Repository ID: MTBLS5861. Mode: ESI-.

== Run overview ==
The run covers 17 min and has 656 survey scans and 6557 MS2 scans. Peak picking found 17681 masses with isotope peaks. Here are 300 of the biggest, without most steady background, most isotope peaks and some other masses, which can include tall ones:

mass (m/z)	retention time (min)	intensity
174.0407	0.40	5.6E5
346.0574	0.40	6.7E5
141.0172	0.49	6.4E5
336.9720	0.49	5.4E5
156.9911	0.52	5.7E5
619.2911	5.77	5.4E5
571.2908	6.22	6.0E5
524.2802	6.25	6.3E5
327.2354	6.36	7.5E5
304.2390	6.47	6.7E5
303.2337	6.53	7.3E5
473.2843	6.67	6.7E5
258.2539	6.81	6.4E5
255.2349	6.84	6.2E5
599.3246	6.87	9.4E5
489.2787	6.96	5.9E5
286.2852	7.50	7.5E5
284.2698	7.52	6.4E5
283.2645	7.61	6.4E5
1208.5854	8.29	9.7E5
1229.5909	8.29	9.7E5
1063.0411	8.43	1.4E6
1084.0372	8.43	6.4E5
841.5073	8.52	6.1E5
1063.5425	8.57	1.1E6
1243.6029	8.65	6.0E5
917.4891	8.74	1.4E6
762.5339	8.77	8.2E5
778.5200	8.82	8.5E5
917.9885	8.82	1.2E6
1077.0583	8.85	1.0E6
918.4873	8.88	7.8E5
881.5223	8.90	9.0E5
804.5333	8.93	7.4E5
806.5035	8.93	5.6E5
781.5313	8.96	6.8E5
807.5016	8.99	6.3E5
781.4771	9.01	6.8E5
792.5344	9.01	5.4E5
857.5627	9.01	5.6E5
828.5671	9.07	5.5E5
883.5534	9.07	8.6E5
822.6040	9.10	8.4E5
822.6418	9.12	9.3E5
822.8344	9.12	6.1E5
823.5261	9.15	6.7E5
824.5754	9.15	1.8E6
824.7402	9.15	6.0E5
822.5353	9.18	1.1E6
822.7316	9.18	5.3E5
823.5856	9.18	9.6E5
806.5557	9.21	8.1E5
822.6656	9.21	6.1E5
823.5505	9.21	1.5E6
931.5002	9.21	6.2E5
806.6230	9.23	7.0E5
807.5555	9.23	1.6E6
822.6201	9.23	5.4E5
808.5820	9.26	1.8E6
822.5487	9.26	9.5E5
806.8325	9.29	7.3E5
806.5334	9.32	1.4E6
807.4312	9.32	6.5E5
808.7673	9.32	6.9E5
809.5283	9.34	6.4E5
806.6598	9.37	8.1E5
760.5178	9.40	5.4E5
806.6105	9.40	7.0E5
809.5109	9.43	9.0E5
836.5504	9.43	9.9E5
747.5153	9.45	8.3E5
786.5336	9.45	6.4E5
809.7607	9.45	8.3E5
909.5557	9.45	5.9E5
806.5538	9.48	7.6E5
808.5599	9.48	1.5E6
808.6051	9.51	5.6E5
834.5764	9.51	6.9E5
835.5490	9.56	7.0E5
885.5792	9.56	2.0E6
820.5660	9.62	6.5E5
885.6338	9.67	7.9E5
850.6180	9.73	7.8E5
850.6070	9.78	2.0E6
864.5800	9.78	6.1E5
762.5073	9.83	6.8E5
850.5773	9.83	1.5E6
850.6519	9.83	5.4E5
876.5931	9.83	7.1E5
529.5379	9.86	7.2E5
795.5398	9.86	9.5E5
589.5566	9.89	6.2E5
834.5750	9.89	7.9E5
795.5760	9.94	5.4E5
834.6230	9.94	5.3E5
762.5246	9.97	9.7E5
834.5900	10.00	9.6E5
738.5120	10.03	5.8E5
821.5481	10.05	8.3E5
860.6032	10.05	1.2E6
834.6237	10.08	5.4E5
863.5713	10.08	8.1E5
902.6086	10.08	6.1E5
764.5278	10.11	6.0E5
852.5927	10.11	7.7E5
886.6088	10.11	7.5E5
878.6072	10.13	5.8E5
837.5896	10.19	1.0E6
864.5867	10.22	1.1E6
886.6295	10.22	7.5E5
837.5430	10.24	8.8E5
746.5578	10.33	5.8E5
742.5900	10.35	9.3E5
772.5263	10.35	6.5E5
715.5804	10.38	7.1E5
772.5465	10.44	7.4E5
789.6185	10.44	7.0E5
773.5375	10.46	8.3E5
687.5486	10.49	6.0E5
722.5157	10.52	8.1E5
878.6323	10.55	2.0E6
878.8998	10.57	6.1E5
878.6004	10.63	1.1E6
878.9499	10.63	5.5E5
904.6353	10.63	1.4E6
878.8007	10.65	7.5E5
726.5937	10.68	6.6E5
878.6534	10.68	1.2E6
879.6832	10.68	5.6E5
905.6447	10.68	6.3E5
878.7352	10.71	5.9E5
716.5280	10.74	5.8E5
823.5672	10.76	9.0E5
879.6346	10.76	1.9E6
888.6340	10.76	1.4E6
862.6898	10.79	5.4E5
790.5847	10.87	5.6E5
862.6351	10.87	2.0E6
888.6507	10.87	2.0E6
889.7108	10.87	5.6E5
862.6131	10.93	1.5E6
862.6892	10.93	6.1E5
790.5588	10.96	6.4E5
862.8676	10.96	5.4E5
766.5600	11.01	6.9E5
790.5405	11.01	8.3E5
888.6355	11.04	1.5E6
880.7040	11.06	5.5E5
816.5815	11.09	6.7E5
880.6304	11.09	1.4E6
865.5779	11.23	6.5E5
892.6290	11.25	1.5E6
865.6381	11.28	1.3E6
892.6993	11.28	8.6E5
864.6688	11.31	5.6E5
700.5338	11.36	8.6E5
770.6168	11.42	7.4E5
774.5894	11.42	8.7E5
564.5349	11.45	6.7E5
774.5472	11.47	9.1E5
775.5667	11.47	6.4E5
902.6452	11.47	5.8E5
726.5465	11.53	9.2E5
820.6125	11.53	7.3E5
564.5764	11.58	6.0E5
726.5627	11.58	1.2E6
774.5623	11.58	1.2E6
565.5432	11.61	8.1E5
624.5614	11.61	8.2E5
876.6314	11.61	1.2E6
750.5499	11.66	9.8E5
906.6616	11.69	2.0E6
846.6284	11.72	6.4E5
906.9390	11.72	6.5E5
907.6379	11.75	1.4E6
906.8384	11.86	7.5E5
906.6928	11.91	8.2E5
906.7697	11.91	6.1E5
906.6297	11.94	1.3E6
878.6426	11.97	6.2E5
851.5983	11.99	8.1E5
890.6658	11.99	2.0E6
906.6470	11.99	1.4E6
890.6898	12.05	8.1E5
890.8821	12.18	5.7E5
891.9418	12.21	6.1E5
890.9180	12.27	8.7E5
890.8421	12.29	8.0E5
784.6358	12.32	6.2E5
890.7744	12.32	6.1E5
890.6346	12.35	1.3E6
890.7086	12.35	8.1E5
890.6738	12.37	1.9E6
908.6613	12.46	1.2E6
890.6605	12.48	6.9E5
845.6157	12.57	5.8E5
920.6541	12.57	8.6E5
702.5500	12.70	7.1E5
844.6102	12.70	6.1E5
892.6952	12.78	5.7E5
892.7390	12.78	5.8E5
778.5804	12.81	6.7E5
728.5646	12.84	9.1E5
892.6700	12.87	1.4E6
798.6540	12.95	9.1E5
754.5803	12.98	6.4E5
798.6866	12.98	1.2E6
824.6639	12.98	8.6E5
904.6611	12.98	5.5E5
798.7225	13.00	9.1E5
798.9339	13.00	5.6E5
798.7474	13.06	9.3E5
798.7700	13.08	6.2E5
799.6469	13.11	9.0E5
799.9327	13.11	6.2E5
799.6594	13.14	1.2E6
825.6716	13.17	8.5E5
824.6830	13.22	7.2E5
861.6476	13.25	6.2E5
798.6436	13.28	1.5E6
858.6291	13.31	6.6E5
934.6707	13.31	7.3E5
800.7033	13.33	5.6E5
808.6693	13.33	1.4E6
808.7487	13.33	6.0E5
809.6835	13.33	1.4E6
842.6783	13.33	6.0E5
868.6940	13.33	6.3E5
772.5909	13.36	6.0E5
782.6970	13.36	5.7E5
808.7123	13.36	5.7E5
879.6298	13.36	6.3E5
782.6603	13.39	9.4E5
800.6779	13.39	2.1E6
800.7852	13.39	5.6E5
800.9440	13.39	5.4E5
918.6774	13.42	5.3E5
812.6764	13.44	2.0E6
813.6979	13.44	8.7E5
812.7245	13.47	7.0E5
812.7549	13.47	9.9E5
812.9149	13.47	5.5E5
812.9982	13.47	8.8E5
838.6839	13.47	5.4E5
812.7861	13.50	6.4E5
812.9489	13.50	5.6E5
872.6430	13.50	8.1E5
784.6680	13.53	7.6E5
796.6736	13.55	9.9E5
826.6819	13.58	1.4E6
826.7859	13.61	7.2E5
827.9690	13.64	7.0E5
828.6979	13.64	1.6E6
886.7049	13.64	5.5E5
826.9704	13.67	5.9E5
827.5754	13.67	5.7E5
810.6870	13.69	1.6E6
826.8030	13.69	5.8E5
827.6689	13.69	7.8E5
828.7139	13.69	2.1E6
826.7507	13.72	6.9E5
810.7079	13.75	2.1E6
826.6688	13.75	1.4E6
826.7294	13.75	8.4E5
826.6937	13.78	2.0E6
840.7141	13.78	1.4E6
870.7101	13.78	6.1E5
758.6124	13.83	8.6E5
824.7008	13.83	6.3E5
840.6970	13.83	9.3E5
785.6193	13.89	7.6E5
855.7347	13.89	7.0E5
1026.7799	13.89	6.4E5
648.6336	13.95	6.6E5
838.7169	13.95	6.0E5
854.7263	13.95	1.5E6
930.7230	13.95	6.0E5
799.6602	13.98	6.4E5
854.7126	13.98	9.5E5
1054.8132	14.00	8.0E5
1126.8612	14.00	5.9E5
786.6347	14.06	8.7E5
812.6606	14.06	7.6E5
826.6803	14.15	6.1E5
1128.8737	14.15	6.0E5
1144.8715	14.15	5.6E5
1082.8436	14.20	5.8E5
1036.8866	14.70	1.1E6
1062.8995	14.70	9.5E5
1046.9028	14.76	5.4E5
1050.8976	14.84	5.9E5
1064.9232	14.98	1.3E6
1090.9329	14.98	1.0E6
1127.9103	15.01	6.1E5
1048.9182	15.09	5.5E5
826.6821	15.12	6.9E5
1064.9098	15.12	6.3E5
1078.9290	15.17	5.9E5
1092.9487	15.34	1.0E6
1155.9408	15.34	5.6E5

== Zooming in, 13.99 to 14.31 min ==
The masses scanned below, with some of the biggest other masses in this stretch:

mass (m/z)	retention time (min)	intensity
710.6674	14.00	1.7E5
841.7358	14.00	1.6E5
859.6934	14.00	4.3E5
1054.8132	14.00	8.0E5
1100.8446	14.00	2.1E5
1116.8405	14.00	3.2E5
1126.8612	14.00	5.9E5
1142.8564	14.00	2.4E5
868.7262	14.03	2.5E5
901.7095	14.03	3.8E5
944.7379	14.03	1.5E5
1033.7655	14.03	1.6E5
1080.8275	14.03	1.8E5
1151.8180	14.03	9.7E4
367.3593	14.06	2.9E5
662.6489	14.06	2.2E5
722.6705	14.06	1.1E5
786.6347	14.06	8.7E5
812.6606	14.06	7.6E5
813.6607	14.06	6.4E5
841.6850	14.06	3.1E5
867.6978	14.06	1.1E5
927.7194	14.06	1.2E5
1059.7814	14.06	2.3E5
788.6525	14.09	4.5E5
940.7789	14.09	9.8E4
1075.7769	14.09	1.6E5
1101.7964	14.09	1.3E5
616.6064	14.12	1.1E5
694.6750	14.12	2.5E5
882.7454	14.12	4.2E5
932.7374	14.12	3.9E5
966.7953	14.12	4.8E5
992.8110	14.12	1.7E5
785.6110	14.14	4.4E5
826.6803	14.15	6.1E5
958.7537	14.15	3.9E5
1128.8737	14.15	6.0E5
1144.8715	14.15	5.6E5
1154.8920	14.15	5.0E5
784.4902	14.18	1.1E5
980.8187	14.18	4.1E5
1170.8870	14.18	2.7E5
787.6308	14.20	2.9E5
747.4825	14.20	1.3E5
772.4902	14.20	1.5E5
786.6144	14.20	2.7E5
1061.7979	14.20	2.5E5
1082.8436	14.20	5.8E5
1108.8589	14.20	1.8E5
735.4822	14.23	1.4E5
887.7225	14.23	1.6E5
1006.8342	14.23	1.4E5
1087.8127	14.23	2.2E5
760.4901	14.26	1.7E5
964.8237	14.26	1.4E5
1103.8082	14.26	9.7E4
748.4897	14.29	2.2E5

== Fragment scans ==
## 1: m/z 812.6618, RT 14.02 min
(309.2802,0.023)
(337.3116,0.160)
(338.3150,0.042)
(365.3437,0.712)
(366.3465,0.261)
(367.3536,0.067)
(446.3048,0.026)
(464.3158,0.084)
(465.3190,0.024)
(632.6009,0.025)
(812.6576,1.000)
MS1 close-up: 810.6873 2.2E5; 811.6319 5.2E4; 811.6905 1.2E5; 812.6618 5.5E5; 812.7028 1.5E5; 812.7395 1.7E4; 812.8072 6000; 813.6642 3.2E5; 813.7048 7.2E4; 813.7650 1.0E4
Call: Ion C47H91NO7P-, likely [M-H]- of C47H92NO7P; structure open. Class: Glycerophospholipids.
Fragment ions:
- m/z 337.3116 C22H41O2-
- m/z 365.3437 C24H45O2-
- m/z 464.3158 C23H47NO6P-
- m/z 812.6576 C47H91NO7P- precursor

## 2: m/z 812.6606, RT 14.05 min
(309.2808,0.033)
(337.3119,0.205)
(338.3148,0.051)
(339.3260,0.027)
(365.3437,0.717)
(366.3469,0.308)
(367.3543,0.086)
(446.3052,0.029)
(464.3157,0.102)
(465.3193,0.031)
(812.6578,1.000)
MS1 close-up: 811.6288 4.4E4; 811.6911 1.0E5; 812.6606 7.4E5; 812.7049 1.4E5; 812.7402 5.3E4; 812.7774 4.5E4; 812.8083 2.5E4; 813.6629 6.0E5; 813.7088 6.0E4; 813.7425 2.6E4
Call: Ion C47H91NO7P-, likely [M-H]- of C47H92NO7P; structure open. Class: Glycerophospholipids.
Fragment ions:
- m/z 309.2808 C20H37O2-
- m/z 337.3119 C22H41O2-
- m/z 365.3437 C24H45O2-
- m/z 464.3157 C23H47NO6P-
- m/z 812.6578 C47H91NO7P- precursor

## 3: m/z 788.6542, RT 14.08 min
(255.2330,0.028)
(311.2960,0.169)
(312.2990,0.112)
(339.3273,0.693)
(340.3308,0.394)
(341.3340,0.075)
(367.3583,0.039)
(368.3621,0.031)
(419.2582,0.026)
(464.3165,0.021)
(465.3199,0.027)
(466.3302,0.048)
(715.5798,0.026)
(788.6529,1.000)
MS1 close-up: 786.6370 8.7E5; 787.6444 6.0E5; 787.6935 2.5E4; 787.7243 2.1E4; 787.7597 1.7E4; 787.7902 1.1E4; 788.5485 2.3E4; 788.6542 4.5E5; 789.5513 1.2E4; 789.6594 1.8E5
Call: Lipid PE O-40:0 (C45H92NO7P, [M-H]-); chains and positions are not fixed.
Fragment ions:
- m/z 255.2330 C16H31O2-
- m/z 311.2960 C20H39O2-
- m/z 339.3273 C22H43O2-
- m/z 367.3583 C24H47O2-
- m/z 466.3302 C23H49NO6P-
- m/z 788.6529 C45H91NO7P- precursor

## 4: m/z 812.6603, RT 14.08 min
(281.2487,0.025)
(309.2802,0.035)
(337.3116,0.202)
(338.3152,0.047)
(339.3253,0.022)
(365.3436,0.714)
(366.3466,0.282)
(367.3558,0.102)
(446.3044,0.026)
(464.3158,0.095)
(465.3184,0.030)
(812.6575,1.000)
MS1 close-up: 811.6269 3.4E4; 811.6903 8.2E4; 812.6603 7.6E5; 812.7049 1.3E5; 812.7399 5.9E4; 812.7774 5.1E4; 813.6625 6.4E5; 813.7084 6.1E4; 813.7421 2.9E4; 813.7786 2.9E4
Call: Ion C47H91NO7P-, likely [M-H]- of C47H92NO7P; structure open. Class: Glycerophospholipids.
Fragment ions:
- m/z 309.2802 C20H37O2-
- m/z 337.3116 C22H41O2-
- m/z 365.3436 C24H45O2-
- m/z 367.3558 C24H47O2-
- m/z 464.3158 C23H47NO6P-
- m/z 812.6575 C47H91NO7P- precursor

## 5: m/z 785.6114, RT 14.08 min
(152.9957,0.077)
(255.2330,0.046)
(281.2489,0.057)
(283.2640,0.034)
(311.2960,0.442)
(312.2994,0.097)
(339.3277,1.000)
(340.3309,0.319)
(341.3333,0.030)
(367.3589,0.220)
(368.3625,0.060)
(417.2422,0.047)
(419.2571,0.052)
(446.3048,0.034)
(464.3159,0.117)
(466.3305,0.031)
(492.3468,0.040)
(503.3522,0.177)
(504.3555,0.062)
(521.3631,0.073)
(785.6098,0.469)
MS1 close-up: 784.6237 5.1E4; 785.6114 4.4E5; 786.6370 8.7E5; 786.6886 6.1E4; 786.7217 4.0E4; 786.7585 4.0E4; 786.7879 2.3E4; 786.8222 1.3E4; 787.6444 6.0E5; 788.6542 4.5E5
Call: Ion C45H86O8P-, likely [M-H]- of C45H87O8P; structure open. Class: Glycerophospholipids.
Fragment ions:
- m/z 152.9957 C3H6O5P-
- m/z 255.2330 C16H31O2-
- m/z 281.2489 C18H33O2-
- m/z 311.2960 C20H39O2-
- m/z 339.3277 C22H43O2-
- m/z 367.3589 C24H47O2-
- m/z 503.3522 C27H52O6P-
- m/z 521.3631 C27H54O7P-
- m/z 785.6098 C45H86O8P- precursor

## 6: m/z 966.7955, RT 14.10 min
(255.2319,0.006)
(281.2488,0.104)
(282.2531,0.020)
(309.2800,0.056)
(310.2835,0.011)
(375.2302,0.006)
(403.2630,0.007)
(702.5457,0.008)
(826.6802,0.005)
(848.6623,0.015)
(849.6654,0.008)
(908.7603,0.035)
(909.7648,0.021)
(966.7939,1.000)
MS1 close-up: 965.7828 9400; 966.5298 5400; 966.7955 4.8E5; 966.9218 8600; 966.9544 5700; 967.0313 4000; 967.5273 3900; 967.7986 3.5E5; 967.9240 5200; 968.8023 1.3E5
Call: Tentative composition C57H109NO8P-. The call may need more than this one scan.
Chance of each structure for C57H110NO8P [M-H]-:
- CCCCCCC=CCCCCCCCCCC(=O)OC(COC=CCCCCCCCCCCCCCCCC)COP(=O)(O)OCCNC(=O)CCCCCCCCCCCCCCC, p=20%
- something else, p=80%
Fragment ions:
- m/z 255.2319 C16H31O2-
- m/z 281.2488 C18H33O2-
- m/z 309.2800 C20H37O2-
- m/z 702.5457 C39H77NO7P-
- m/z 909.7648 C55H106O7P- loss of C2H3NO
- m/z 966.7939 C57H109NO8P- precursor

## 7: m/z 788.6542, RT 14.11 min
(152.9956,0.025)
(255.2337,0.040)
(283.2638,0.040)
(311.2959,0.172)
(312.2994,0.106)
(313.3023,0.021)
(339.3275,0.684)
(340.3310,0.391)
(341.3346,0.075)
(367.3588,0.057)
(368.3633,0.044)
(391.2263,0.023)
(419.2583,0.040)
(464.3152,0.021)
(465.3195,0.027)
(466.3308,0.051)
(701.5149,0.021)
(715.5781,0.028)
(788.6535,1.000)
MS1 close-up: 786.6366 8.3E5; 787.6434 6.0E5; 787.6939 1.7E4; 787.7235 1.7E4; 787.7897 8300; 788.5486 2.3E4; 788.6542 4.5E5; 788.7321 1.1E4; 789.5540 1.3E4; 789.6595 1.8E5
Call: Lipid PE O-40:0 (C45H92NO7P, [M-H]-); chains and positions are not fixed.
Fragment ions:
- m/z 255.2337 C16H31O2-
- m/z 283.2638 C18H35O2-
- m/z 311.2959 C20H39O2-
- m/z 339.3275 C22H43O2-
- m/z 367.3588 C24H47O2-
- m/z 466.3308 C23H49NO6P-
- m/z 788.6535 C45H91NO7P- precursor

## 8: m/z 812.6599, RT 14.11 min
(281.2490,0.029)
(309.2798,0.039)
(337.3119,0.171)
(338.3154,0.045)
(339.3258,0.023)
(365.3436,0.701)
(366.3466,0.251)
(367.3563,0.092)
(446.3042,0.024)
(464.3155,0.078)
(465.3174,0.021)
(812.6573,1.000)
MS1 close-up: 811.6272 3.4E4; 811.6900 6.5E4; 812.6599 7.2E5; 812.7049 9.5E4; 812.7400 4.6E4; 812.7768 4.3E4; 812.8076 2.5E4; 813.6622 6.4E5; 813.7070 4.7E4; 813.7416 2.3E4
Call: Ion C47H91NO7P-, likely [M-H]- of C47H92NO7P; structure open. Class: Glycerophospholipids.
Fragment ions:
- m/z 281.2490 C18H33O2-
- m/z 309.2798 C20H37O2-
- m/z 337.3119 C22H41O2-
- m/z 365.3436 C24H45O2-
- m/z 367.3563 C24H47O2-
- m/z 464.3155 C23H47NO6P-
- m/z 812.6573 C47H91NO7P- precursor

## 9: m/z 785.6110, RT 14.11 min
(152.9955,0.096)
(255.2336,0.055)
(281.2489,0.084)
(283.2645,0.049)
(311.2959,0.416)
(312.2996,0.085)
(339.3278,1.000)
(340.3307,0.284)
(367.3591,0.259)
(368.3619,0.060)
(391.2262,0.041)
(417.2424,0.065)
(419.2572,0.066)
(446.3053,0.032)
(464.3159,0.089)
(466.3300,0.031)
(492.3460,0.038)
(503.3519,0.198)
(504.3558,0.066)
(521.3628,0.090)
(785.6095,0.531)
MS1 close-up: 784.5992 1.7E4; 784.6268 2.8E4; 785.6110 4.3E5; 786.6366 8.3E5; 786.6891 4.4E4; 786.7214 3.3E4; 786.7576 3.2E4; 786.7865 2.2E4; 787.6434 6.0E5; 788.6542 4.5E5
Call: Ion C45H86O8P-, likely [M-H]- of C45H87O8P; structure open. Class: Glycerophospholipids.
Fragment ions:
- m/z 152.9955 C3H6O5P-
- m/z 255.2336 C16H31O2-
- m/z 281.2489 C18H33O2-
- m/z 283.2645 C18H35O2-
- m/z 311.2959 C20H39O2-
- m/z 339.3278 C22H43O2-
- m/z 367.3591 C24H47O2-
- m/z 503.3519 C27H52O6P-
- m/z 521.3628 C27H54O7P-
- m/z 785.6095 C45H86O8P- precursor

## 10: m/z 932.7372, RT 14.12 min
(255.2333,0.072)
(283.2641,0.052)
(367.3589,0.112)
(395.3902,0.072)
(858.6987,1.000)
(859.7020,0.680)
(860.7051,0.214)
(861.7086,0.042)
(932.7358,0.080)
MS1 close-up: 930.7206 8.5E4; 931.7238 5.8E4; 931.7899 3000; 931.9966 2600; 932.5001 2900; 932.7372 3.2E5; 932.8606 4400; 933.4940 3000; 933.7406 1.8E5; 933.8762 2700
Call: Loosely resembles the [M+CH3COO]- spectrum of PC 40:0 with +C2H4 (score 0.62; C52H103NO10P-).

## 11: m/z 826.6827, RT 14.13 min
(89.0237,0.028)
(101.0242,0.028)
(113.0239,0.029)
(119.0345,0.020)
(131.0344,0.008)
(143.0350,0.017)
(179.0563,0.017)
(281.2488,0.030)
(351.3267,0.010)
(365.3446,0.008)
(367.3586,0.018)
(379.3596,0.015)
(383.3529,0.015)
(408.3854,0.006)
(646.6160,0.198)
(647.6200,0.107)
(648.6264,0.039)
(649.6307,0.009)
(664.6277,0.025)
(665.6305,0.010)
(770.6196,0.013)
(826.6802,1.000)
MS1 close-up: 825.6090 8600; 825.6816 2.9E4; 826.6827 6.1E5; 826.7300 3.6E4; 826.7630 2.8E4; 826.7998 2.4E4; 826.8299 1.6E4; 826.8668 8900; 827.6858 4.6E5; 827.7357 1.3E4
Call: Composition C48H92NO9-; not identified further.
Fragment ions:
- m/z 89.0237 C3H5O3-
- m/z 101.0242 C4H5O3-
- m/z 113.0239 C5H5O3-
- m/z 119.0345 C4H7O4-
- m/z 143.0350 C6H7O4-
- m/z 179.0563 C6H11O6-
- m/z 281.2488 C18H33O2-
- m/z 351.3267 C23H43O2-
- m/z 367.3586 C24H47O2-
- m/z 379.3596 C25H47O2-
- m/z 383.3529 C24H47O3-
- m/z 646.6160 C42H80NO3-
- m/z 648.6264 C42H82NO3-
- m/z 664.6277 C42H82NO4-
- m/z 770.6196 C44H84NO9- loss of C4H8
- m/z 826.6802 C48H92NO9- precursor

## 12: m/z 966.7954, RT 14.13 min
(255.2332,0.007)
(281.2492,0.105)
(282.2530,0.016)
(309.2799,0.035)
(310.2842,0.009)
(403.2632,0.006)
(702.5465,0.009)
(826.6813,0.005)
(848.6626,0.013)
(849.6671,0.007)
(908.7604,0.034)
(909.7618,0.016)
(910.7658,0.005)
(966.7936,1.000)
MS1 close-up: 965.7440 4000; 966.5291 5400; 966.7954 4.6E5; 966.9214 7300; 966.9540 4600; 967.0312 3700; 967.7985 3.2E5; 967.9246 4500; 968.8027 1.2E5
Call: Tentative composition C57H109NO8P-. The call may need more than this one scan.
Chance of each structure for C57H110NO8P [M-H]-:
- CCCCCCC=CCCCCCCCCCC(=O)OC(COC=CCCCCCCCCCCCCCCCC)COP(=O)(O)OCCNC(=O)CCCCCCCCCCCCCCC, p=20%
- something else, p=80%
Fragment ions:
- m/z 255.2332 C16H31O2-
- m/z 281.2492 C18H33O2-
- m/z 309.2799 C20H37O2-
- m/z 702.5465 C39H77NO7P-
- m/z 849.6671 C51H94O7P-
- m/z 966.7936 C57H109NO8P- precursor

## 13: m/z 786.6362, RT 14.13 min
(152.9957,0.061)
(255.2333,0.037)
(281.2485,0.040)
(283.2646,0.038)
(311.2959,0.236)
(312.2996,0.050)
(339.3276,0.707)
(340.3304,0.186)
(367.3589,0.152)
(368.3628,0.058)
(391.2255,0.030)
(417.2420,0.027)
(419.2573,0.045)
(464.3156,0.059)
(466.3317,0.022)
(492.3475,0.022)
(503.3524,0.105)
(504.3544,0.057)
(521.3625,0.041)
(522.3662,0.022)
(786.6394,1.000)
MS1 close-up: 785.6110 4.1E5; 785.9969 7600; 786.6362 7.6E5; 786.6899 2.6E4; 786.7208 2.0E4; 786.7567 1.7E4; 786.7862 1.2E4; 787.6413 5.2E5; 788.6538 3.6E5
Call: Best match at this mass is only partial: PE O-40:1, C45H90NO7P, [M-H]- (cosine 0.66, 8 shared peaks).

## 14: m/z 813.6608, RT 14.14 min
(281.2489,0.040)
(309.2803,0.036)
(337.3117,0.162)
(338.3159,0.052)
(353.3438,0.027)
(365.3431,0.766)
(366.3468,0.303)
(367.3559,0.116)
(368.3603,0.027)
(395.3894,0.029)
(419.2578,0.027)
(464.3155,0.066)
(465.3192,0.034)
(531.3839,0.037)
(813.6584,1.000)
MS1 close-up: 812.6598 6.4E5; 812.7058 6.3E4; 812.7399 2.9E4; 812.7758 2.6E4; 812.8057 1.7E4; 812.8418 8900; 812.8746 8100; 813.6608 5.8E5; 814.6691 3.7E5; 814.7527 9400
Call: Tentatively the lipid PE O-42:2 (C47H92NO7P, [M-H]-). What was isolated is the M+1 isotope of that ion.

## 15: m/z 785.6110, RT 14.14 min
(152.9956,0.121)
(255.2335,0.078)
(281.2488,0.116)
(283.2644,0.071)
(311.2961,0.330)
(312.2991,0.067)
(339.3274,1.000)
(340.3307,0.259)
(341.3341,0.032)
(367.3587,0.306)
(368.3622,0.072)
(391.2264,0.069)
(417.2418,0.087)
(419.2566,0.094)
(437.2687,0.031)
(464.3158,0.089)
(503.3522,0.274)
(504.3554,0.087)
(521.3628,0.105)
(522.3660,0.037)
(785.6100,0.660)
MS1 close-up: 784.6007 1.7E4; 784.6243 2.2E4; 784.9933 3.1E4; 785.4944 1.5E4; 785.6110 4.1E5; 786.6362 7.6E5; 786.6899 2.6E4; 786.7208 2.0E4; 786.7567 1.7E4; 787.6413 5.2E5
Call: PA 18:1_24:0, C45H87O8P, [M-H]-; phosphatidic acid by its class-specific fragments.
Fragment ions:
- m/z 152.9956 C3H6O5P-
- m/z 255.2335 C16H31O2-
- m/z 281.2488 C18H33O2-
- m/z 283.2644 C18H35O2-
- m/z 311.2961 C20H39O2-
- m/z 339.3274 C22H43O2-
- m/z 367.3587 C24H47O2-
- m/z 503.3522 C27H52O6P-
- m/z 521.3628 C27H54O7P-
- m/z 785.6100 C45H86O8P- precursor

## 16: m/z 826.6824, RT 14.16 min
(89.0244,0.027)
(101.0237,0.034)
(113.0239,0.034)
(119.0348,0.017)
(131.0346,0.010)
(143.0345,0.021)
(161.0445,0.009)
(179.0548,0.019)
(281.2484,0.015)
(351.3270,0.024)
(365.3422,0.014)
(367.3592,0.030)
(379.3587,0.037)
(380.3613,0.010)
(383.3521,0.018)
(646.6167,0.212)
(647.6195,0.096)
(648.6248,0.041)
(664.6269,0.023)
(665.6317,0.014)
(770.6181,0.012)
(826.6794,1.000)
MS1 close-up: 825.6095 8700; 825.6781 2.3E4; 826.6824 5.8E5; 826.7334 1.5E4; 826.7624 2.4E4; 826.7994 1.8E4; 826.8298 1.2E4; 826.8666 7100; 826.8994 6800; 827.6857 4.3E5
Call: Composition C48H92NO9-; not identified further.
Fragment ions:
- m/z 89.0244 C3H5O3-
- m/z 101.0237 C4H5O3-
- m/z 113.0239 C5H5O3-
- m/z 119.0348 C4H7O4-
- m/z 131.0346 C5H7O4-
- m/z 143.0345 C6H7O4-
- m/z 161.0445 C6H9O5-
- m/z 179.0548 C6H11O6-
- m/z 281.2484 C18H33O2-
- m/z 351.3270 C23H43O2-
- m/z 365.3422 C24H45O2-
- m/z 367.3592 C24H47O2-
- m/z 379.3587 C25H47O2-
- m/z 383.3521 C24H47O3-
- m/z 646.6167 C42H80NO3-
- m/z 664.6269 C42H82NO4-
- m/z 770.6181 C44H84NO9- loss of C4H8
- m/z 826.6794 C48H92NO9- precursor

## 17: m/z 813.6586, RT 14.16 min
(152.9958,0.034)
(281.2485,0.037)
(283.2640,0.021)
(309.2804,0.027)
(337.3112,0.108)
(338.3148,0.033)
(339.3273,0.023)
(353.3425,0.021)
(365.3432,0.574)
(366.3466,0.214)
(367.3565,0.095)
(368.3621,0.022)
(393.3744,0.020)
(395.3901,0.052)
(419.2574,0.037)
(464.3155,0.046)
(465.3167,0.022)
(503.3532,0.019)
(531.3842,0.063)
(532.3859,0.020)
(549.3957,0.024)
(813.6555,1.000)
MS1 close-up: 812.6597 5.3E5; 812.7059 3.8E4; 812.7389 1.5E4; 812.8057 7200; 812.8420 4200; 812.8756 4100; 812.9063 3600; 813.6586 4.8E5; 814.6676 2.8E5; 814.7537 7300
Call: Tentatively the lipid PE O-42:2 (C47H92NO7P, [M-H]-). What was isolated is the M+1 isotope of that ion.

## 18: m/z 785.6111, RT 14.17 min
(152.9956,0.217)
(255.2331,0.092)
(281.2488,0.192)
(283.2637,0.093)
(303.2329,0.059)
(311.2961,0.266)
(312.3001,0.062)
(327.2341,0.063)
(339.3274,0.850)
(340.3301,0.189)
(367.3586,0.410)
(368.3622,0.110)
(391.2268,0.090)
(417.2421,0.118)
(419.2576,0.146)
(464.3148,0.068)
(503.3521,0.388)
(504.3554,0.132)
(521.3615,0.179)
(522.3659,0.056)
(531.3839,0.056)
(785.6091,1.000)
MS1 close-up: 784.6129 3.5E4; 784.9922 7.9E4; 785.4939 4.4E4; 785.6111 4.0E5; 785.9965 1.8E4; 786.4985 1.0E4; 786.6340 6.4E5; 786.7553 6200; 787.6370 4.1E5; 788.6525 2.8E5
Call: The fragments point to phosphatidic acid: PA 18:1_24:0, C45H87O8P, [M-H]-.
Fragment ions:
- m/z 152.9956 C3H6O5P-
- m/z 255.2331 C16H31O2-
- m/z 281.2488 C18H33O2-
- m/z 283.2637 C18H35O2-
- m/z 303.2329 C20H31O2-
- m/z 311.2961 C20H39O2-
- m/z 327.2341 C22H31O2-
- m/z 339.3274 C22H43O2-
- m/z 367.3586 C24H47O2-
- m/z 503.3521 C27H52O6P-
- m/z 521.3615 C27H54O7P-
- m/z 531.3839 C29H56O6P-
- m/z 785.6091 C45H86O8P- precursor

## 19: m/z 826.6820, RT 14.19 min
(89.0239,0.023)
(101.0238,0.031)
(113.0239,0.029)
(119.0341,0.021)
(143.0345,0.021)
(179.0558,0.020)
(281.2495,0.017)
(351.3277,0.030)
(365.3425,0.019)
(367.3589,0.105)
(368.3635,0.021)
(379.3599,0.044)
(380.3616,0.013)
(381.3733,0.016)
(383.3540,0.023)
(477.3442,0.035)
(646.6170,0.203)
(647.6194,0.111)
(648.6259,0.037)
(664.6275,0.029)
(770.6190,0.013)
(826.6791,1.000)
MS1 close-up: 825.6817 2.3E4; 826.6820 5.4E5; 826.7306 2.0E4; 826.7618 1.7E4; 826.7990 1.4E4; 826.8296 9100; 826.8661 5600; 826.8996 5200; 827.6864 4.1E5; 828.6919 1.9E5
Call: Ion C48H92NO9-, likely [M-H]- of C48H93NO9; structure open.
Fragment ions:
- m/z 89.0239 C3H5O3-
- m/z 101.0238 C4H5O3-
- m/z 113.0239 C5H5O3-
- m/z 119.0341 C4H7O4-
- m/z 143.0345 C6H7O4-
- m/z 179.0558 C6H11O6-
- m/z 281.2495 C18H33O2-
- m/z 351.3277 C23H43O2-
- m/z 365.3425 C24H45O2-
- m/z 367.3589 C24H47O2-
- m/z 379.3599 C25H47O2-
- m/z 381.3733 C25H49O2-
- m/z 383.3540 C24H47O3-
- m/z 477.3442 C25H49O8-
- m/z 646.6170 C42H80NO3-
- m/z 647.6194 C46H79O-
- m/z 648.6259 C42H82NO3-
- m/z 664.6275 C42H82NO4-
- m/z 770.6190 C44H84NO9- loss of C4H8
- m/z 826.6791 C48H92NO9- precursor

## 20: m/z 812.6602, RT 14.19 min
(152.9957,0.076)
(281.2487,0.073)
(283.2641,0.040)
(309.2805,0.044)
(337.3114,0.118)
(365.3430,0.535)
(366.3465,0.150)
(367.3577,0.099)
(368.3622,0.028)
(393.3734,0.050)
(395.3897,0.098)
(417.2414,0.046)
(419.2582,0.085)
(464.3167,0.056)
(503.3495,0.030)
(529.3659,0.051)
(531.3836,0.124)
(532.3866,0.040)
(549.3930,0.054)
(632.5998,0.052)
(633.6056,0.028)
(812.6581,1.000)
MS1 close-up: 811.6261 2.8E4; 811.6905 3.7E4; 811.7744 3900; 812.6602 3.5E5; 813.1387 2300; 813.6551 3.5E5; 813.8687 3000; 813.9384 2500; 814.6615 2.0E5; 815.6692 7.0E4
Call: Tentatively the lipid PE O-42:2 (C47H92NO7P, [M-H]-).
Fragment ions:
- m/z 152.9957 C3H6O5P-
- m/z 281.2487 C18H33O2-
- m/z 283.2641 C18H35O2-
- m/z 309.2805 C20H37O2-
- m/z 337.3114 C22H41O2-
- m/z 365.3430 C24H45O2-
- m/z 367.3577 C24H47O2-
- m/z 393.3734 C26H49O2-
- m/z 395.3897 C26H51O2-
- m/z 464.3167 C23H47NO6P-
- m/z 503.3495 C27H52O6P-
- m/z 529.3659 C29H54O6P-
- m/z 531.3836 C29H56O6P-
- m/z 549.3930 C29H58O7P-
- m/z 632.5998 C41H78NO3-
- m/z 812.6581 C47H91NO7P- precursor

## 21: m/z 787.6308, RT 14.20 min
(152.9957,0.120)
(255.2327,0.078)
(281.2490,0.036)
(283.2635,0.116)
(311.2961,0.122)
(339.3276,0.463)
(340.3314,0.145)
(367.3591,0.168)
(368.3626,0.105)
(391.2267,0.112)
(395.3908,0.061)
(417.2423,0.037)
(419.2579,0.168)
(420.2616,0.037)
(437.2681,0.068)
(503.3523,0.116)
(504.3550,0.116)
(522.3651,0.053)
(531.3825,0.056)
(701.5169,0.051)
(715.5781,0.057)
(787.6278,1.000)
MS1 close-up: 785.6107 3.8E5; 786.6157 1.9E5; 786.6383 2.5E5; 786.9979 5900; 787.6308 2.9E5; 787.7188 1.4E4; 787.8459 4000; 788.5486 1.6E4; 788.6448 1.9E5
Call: [M-H]- of PA 42:0, C45H89O8P (rule-based lipid annotation).
Fragment ions:
- m/z 152.9957 C3H6O5P-
- m/z 255.2327 C16H31O2-
- m/z 281.2490 C18H33O2-
- m/z 283.2635 C18H35O2-
- m/z 311.2961 C20H39O2-
- m/z 339.3276 C22H43O2-
- m/z 367.3591 C24H47O2-
- m/z 395.3908 C26H51O2-
- m/z 437.2681 C21H42O7P-
- m/z 503.3523 C27H52O6P-
- m/z 531.3825 C29H56O6P-
- m/z 701.5169 C39H74O8P- loss of C6H14
- m/z 715.5781 C45H80O4P-
- m/z 787.6278 C45H88O8P- precursor

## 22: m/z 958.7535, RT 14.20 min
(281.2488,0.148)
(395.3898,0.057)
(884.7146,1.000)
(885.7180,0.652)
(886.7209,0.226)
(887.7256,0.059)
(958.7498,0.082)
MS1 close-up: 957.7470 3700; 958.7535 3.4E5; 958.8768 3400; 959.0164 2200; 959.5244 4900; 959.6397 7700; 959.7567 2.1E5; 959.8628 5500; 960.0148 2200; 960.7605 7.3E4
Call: Lipid PC 44:1 (C52H102NO8P, [M+CH3COO]-); chains and positions are not fixed.
Fragment ions:
- m/z 281.2488 C18H33O2-
- m/z 395.3898 C26H51O2-
- m/z 958.7498 C54H105NO10P- precursor

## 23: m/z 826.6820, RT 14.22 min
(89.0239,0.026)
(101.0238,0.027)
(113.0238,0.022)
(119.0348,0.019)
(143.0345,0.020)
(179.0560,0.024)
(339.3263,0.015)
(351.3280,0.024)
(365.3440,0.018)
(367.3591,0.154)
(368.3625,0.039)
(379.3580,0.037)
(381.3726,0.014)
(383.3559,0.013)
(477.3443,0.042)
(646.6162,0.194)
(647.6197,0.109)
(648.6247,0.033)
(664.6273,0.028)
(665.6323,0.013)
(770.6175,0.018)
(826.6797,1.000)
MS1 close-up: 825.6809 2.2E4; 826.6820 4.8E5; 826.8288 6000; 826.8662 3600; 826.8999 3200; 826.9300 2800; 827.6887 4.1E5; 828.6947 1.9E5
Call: Ion C48H92NO9-, likely [M-H]- of C48H93NO9; structure open.
Fragment ions:
- m/z 89.0239 C3H5O3-
- m/z 101.0238 C4H5O3-
- m/z 113.0238 C5H5O3-
- m/z 119.0348 C4H7O4-
- m/z 143.0345 C6H7O4-
- m/z 179.0560 C6H11O6-
- m/z 339.3263 C22H43O2-
- m/z 351.3280 C23H43O2-
- m/z 365.3440 C24H45O2-
- m/z 367.3591 C24H47O2-
- m/z 379.3580 C25H47O2-
- m/z 381.3726 C25H49O2-
- m/z 477.3443 C25H49O8-
- m/z 646.6162 C42H80NO3-
- m/z 647.6197 C46H79O-
- m/z 664.6273 C42H82NO4-
- m/z 770.6175 C44H84NO9- loss of C4H8
- m/z 826.6797 C48H92NO9- precursor

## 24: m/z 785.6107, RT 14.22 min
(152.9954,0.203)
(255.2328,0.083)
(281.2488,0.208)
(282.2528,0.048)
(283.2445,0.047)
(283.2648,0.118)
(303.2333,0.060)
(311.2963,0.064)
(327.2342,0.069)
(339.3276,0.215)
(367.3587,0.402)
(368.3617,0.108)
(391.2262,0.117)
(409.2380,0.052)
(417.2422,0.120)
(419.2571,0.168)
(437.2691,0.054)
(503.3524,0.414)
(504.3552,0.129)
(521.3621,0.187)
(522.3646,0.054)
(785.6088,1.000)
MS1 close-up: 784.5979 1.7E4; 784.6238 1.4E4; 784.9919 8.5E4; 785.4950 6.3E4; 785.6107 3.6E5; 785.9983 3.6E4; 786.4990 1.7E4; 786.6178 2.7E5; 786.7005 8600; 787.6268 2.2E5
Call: Level 3: PA 18:1_24:0 | C45H87O8P | [M-H]-. Double-bond positions are not determined.
Fragment ions:
- m/z 152.9954 C3H6O5P-
- m/z 255.2328 C16H31O2-
- m/z 281.2488 C18H33O2-
- m/z 283.2445 C21H31-
- m/z 283.2648 C18H35O2-
- m/z 303.2333 C20H31O2-
- m/z 311.2963 C20H39O2-
- m/z 327.2342 C22H31O2-
- m/z 339.3276 C22H43O2-
- m/z 367.3587 C24H47O2-
- m/z 437.2691 C21H42O7P-
- m/z 503.3524 C27H52O6P-
- m/z 521.3621 C27H54O7P-
- m/z 785.6088 C45H86O8P- precursor

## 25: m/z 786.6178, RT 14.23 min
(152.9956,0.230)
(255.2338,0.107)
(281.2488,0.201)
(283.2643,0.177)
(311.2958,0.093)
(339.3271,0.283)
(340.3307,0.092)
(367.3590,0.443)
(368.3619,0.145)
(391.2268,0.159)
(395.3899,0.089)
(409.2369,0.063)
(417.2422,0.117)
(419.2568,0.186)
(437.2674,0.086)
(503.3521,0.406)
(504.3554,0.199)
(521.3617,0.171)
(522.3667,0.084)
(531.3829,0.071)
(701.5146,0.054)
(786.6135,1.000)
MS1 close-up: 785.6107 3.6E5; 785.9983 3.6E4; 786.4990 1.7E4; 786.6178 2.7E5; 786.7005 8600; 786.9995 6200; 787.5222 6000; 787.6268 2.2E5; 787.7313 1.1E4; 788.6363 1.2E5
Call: Lipid PA 42:1 (C45H87O8P, [M-H]-); chains and positions are not fixed. What was isolated is the M+1 isotope of that ion.

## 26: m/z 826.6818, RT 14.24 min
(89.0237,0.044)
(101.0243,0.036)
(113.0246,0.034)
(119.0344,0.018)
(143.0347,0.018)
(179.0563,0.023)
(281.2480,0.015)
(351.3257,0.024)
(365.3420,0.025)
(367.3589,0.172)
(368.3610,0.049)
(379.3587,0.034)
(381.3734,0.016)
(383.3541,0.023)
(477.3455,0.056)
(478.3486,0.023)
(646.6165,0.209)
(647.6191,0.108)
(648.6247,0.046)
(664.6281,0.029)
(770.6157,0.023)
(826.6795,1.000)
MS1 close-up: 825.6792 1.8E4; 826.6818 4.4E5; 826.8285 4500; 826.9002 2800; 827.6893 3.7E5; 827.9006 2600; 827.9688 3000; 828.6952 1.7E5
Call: Ion C48H92NO9-, likely [M-H]- of C48H93NO9; structure open.
Fragment ions:
- m/z 89.0237 C3H5O3-
- m/z 101.0243 C4H5O3-
- m/z 113.0246 C5H5O3-
- m/z 119.0344 C4H7O4-
- m/z 143.0347 C6H7O4-
- m/z 179.0563 C6H11O6-
- m/z 281.2480 C18H33O2-
- m/z 351.3257 C23H43O2-
- m/z 365.3420 C24H45O2-
- m/z 367.3589 C24H47O2-
- m/z 379.3587 C25H47O2-
- m/z 381.3734 C25H49O2-
- m/z 383.3541 C24H47O3-
- m/z 477.3455 C25H49O8-
- m/z 646.6165 C42H80NO3-
- m/z 647.6191 C46H79O-
- m/z 664.6281 C42H82NO4-
- m/z 770.6157 C44H84NO9- loss of C4H8
- m/z 826.6795 C48H92NO9- precursor

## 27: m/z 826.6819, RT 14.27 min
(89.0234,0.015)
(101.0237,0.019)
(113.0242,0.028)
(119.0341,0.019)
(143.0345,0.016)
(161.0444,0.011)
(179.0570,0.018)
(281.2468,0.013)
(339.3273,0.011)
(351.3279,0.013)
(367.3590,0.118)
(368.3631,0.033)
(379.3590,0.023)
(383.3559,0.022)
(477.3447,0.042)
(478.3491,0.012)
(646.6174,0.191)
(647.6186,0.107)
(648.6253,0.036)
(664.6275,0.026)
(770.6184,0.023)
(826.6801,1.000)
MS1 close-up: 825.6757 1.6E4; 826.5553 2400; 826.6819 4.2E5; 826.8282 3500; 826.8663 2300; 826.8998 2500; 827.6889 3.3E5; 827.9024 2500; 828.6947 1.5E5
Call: Ion C48H92NO9-, likely [M-H]- of C48H93NO9; structure open.
Fragment ions:
- m/z 89.0234 C3H5O3-
- m/z 101.0237 C4H5O3-
- m/z 113.0242 C5H5O3-
- m/z 119.0341 C4H7O4-
- m/z 143.0345 C6H7O4-
- m/z 161.0444 C6H9O5-
- m/z 179.0570 C6H11O6-
- m/z 281.2468 C18H33O2-
- m/z 339.3273 C22H43O2-
- m/z 351.3279 C23H43O2-
- m/z 367.3590 C24H47O2-
- m/z 379.3590 C25H47O2-
- m/z 477.3447 C25H49O8-
- m/z 646.6174 C42H80NO3-
- m/z 647.6186 C46H79O-
- m/z 648.6253 C42H82NO3-
- m/z 664.6275 C42H82NO4-
- m/z 770.6184 C44H84NO9- loss of C4H8
- m/z 826.6801 C48H92NO9- precursor

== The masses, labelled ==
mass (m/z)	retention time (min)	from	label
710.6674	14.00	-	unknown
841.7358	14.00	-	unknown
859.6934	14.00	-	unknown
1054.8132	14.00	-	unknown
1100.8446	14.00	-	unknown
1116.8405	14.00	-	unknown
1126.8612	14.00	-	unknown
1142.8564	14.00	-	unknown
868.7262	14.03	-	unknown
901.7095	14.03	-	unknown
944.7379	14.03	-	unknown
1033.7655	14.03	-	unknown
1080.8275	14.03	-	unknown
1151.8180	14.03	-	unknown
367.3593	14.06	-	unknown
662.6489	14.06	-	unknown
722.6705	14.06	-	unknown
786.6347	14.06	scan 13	unknown
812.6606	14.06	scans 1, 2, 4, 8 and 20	tentatively PE O-42:2, C47H92NO7P [M-H]-
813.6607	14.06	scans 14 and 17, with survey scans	probably an isotope peak of 812.6606
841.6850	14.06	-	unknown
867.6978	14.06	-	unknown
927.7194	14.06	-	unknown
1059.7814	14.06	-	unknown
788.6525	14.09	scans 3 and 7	PE O-40:0, C45H92NO7P [M-H]-
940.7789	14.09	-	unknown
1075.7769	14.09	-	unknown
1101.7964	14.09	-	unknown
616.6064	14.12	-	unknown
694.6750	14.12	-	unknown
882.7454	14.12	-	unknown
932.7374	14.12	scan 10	unknown
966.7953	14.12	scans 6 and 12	tentatively C57H109NO8P-
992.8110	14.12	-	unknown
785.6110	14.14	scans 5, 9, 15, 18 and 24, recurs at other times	PA 18:1_24:0, C45H87O8P [M-H]- (perhaps background, or a peak's tail)
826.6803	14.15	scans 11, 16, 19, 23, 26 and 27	probably C48H93NO9 [M-H]-
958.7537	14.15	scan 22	PC 44:1, C52H102NO8P [M+CH3COO]-
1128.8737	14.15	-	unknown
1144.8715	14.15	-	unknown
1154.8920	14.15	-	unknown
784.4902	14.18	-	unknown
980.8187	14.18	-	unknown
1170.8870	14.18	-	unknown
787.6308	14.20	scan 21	PA 42:0, C45H89O8P [M-H]-
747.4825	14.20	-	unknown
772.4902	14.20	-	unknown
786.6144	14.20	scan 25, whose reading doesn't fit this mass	unknown
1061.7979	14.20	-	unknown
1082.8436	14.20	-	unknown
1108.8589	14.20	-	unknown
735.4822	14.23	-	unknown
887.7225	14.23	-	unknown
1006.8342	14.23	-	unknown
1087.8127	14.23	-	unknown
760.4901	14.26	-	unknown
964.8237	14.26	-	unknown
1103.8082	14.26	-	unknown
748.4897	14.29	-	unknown